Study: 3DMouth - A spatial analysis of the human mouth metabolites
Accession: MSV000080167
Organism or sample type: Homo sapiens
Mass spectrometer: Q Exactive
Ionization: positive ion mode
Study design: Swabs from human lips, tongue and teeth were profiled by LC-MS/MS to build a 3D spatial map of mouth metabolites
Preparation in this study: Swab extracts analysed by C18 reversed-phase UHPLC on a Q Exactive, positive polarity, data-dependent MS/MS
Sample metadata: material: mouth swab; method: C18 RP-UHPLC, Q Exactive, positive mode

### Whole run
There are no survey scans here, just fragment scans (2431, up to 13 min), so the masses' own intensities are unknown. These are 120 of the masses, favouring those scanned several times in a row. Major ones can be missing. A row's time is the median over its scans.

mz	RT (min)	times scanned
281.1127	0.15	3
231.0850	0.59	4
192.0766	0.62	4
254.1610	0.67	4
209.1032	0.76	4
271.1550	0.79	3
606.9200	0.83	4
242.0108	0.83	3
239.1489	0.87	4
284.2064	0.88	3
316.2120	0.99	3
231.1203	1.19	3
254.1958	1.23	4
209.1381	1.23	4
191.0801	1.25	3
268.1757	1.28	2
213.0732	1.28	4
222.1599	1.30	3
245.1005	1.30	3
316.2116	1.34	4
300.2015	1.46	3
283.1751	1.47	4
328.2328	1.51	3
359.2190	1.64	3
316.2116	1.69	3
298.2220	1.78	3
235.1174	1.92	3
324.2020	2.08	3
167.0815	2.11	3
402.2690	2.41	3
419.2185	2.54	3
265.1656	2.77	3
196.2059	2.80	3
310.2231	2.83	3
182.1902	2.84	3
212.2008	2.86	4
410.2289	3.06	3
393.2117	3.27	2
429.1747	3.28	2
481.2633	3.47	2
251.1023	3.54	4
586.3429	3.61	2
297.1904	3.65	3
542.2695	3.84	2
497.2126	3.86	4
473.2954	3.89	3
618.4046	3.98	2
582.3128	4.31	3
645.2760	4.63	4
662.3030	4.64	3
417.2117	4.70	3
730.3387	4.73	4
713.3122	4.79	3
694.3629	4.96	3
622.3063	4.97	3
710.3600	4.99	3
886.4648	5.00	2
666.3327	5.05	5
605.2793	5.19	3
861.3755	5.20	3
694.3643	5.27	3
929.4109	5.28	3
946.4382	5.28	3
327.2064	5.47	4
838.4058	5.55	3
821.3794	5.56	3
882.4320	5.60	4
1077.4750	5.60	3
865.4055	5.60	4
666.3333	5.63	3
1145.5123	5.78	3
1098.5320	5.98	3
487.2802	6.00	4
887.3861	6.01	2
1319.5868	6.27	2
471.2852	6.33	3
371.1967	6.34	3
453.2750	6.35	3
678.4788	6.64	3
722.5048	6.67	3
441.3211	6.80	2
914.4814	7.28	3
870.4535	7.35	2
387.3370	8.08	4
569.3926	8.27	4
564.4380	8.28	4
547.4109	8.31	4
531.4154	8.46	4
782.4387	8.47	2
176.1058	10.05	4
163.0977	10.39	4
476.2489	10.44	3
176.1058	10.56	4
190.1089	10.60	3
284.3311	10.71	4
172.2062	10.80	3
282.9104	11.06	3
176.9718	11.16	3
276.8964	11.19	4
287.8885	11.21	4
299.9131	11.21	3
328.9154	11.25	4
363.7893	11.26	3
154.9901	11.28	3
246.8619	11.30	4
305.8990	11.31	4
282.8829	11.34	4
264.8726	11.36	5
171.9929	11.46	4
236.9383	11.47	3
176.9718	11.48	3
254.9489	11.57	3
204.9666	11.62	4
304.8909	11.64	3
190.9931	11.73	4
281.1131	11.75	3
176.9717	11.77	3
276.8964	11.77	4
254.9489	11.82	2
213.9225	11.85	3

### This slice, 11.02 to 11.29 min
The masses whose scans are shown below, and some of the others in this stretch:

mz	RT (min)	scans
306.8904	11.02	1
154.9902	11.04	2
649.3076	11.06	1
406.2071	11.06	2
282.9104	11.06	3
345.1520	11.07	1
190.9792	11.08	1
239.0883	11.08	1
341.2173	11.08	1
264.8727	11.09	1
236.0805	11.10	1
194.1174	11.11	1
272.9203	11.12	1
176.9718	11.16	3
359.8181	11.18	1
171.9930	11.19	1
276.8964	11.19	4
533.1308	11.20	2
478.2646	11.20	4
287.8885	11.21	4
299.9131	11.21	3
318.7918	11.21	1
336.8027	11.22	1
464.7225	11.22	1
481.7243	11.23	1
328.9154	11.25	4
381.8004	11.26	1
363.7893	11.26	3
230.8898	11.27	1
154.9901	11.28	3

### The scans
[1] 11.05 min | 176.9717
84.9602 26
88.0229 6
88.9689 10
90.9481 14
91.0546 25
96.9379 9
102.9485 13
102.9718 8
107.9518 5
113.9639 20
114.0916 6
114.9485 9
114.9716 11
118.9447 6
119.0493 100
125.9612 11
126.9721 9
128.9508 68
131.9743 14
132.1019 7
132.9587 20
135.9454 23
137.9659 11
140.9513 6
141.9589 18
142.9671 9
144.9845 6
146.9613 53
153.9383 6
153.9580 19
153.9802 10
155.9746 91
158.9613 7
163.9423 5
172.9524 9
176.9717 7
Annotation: Likely inorganic or metal-containing ion.

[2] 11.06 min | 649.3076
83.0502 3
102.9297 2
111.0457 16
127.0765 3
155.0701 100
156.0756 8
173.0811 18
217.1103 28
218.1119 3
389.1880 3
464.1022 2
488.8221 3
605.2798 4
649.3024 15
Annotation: Ion formula probably C30H49O15+.
Candidates for C30H48O15 [M+H]+, with the chance of each: 0.22 O=C1CCCCC(=O)OCCOCCOC(=O)CCCCC(=O)OCCOCCOC(=O)CCCCC(=O)OCCOCCO1 (in silico); 0.78 not listed
Peaks: 111.0457: C6H7O2+; 649.3024: C30H49O15+ precursor

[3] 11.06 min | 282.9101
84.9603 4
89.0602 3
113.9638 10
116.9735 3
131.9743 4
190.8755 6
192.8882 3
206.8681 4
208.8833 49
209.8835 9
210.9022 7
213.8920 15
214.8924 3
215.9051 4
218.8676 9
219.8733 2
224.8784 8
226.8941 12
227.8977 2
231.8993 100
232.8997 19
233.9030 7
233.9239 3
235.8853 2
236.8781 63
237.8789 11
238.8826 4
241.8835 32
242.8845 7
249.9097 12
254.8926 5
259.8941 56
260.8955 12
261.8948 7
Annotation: Likely inorganic or metal-containing ion.

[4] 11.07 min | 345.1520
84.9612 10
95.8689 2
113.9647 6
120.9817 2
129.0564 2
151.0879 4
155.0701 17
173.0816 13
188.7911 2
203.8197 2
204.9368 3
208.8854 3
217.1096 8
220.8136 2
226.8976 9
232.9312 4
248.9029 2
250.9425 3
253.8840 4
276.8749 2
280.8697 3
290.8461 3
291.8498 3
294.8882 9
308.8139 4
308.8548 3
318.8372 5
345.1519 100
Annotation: Ion formula C14H26NaO8+; adduct and structure open. This ion alone may not settle the call.

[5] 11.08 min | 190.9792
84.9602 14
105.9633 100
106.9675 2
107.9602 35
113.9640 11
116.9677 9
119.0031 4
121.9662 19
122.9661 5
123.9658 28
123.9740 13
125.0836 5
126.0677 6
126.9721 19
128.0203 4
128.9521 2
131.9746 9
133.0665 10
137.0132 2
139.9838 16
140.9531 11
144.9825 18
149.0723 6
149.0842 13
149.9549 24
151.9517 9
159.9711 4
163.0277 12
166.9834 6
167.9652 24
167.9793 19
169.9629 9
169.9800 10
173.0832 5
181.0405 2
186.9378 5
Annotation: Likely inorganic or metal-containing ion.

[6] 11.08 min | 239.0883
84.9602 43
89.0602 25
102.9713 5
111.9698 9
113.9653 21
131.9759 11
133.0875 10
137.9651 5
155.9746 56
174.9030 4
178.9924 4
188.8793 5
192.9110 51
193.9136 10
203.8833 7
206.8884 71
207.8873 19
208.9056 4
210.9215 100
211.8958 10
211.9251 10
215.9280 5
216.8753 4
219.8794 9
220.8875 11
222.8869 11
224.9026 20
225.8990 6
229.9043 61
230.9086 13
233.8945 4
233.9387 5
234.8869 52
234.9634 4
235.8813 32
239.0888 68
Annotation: Ion formula C10H16NaO5+; adduct and structure open. This ion alone may not settle the call. Much of the strong signal is not assigned to this ion.

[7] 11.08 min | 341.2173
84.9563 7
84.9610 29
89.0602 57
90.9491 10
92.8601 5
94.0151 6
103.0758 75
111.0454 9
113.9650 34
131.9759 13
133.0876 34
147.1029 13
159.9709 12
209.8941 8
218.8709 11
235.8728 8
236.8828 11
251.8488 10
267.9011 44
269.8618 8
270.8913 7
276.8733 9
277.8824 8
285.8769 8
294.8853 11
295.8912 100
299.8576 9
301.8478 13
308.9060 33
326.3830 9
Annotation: Ion C15H33O8+, likely [M+H]+ of C15H32O8; structure open. Much of the strong signal is not assigned to this ion.

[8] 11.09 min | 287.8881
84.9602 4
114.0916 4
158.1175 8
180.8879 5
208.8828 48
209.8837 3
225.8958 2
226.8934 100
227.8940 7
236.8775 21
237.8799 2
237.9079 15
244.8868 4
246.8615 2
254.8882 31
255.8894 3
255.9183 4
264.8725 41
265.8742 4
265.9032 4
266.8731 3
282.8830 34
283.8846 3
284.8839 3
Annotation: Likely inorganic or metal-containing ion.

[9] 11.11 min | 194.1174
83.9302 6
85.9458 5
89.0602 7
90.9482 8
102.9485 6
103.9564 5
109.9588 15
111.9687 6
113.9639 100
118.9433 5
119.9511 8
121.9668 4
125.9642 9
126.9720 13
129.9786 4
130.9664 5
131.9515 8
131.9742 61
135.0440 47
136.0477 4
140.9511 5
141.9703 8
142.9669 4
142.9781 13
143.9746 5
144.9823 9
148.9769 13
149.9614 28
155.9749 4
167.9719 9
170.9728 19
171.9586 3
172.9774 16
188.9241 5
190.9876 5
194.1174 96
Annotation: Ion formula probably C11H16NO2+. Much of the strong signal is not assigned to this ion.

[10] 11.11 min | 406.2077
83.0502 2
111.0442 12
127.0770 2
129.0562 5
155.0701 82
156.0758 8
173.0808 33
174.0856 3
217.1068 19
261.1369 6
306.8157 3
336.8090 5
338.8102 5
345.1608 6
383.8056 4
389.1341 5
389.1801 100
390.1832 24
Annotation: [M+NH4]+ of C18H28O9; a weak lead is 1,4,7,14,17-pentaoxacyclotricosane-8,13,18,23-tetrone, O=C1CCCCC(=O)OCCOC(=O)CCCCC(=O)OCCOCCO1 or something close to it. Likely class: Carboxylic acids and derivatives.
Candidates for C18H28O9 [M+NH4]+, with the chance of each: 0.49 1,4,7,14,17-pentaoxacyclotricosane-8,13,18,23-tetrone, O=C1CCCCC(=O)OCCOC(=O)CCCCC(=O)OCCOCCO1; 0.51 not listed
Peaks: 111.0442: C6H7O2+; 129.0562: C6H9O3+; 217.1068: C10H17O5+; 389.1801: C18H29O9+

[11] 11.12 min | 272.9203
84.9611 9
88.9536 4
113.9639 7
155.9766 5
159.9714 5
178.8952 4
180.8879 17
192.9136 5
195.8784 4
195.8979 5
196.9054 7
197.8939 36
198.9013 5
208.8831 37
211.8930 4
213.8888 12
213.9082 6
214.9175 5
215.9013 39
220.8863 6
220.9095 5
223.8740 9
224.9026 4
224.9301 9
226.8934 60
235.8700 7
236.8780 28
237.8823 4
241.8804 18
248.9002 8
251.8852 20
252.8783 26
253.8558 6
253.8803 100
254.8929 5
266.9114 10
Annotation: Likely inorganic or metal-containing ion.

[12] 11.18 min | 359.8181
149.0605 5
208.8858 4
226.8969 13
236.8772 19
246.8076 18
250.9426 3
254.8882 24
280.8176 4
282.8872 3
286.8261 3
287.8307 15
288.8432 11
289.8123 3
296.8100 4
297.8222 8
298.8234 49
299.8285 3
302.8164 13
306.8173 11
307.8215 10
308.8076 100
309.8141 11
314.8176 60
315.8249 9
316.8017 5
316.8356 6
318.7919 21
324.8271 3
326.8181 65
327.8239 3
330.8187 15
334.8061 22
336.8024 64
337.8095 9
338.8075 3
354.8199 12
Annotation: Likely inorganic or metal-containing ion.

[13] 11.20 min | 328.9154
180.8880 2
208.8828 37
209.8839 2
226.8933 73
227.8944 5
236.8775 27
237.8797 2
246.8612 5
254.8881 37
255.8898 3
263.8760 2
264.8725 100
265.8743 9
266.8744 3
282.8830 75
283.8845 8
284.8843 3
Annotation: Likely inorganic or metal-containing ion.

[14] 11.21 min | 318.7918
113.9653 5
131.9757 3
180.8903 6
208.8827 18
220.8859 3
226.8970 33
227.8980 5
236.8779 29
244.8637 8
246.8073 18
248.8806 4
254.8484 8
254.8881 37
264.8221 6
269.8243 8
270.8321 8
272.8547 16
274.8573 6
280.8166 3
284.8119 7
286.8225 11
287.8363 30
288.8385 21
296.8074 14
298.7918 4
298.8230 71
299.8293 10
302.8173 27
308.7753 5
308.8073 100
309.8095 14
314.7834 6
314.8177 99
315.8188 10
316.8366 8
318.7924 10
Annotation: Likely inorganic or metal-containing ion.

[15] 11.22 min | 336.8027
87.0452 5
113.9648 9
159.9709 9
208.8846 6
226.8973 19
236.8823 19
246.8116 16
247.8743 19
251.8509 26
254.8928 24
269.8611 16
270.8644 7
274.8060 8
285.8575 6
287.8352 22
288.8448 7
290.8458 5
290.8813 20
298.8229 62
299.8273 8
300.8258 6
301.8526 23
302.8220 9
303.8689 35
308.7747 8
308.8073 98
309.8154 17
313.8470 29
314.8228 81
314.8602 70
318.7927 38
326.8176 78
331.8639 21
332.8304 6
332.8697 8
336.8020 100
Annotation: Likely inorganic or metal-containing ion.

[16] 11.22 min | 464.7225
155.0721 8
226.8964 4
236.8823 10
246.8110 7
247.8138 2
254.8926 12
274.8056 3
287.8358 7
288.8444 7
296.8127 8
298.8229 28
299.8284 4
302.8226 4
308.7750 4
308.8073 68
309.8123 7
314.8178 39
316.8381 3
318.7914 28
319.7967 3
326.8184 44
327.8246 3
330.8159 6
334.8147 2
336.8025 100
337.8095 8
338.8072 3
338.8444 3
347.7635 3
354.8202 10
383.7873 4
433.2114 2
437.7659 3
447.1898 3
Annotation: Likely inorganic or metal-containing ion.

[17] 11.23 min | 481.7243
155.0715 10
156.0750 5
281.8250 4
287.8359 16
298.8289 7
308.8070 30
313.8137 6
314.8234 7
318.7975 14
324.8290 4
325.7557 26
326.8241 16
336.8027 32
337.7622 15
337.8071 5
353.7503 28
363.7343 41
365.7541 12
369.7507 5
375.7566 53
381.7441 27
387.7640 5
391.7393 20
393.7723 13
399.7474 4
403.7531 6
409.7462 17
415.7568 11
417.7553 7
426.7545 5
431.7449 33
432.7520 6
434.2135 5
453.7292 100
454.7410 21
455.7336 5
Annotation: Likely inorganic or metal-containing ion.

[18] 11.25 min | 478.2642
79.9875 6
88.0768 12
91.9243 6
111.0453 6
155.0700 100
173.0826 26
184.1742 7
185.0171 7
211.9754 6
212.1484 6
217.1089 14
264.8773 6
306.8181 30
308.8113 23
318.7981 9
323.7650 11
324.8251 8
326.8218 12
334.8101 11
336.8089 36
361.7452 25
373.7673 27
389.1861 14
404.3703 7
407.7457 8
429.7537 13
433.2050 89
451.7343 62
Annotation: Mass differences fit C2H7N to 433.2050. Low-mass fragments fit 88.0768 C4H10NO+.

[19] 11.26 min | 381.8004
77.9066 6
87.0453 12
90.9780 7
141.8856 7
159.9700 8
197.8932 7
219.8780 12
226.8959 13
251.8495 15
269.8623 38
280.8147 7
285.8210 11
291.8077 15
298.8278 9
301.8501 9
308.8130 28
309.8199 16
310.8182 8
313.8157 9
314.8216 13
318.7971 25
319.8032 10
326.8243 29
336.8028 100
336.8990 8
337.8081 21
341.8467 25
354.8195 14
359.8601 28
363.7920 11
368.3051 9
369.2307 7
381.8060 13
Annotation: Likely inorganic or metal-containing ion.

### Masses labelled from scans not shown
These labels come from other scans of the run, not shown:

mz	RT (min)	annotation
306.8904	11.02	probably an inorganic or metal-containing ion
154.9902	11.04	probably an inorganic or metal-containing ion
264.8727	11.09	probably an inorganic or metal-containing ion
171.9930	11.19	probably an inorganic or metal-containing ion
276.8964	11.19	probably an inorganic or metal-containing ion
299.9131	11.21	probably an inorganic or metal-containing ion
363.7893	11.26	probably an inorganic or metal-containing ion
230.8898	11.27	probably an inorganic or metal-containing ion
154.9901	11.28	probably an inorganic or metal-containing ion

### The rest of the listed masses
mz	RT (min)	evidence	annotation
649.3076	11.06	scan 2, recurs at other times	tentatively C30H49O15+ (perhaps background, or a peak's tail)
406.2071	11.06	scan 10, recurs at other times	tentatively 1,4,7,14,17-pentaoxacyclotricosane-8,13,18,23-tetrone or an isomer, C18H28O9 [M+NH4]+, usually a lab contaminant (perhaps background, or a peak's tail)
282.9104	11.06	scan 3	probably an inorganic or metal-containing ion
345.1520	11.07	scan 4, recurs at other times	probably C14H26NaO8+ (perhaps background, or a peak's tail)
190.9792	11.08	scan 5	probably an inorganic or metal-containing ion
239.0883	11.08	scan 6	probably C10H16NaO5+ (the spectrum may be mixed)
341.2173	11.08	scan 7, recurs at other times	probably C15H32O8 [M+H]+ (the spectrum may be mixed) (perhaps background, or a peak's tail)
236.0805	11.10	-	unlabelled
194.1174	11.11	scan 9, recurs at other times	tentatively C11H16NO2+ (the spectrum may be mixed) (perhaps background, or a peak's tail)
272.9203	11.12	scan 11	probably an inorganic or metal-containing ion
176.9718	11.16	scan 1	probably an inorganic or metal-containing ion
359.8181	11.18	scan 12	probably an inorganic or metal-containing ion
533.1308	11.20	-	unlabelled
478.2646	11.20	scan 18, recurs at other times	unlabelled (perhaps background, or a peak's tail)
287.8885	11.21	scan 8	probably an inorganic or metal-containing ion
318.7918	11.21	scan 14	probably an inorganic or metal-containing ion
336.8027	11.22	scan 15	probably an inorganic or metal-containing ion
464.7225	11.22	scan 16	probably an inorganic or metal-containing ion
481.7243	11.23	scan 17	probably an inorganic or metal-containing ion
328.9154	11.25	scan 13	probably an inorganic or metal-containing ion
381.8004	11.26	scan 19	probably an inorganic or metal-containing ion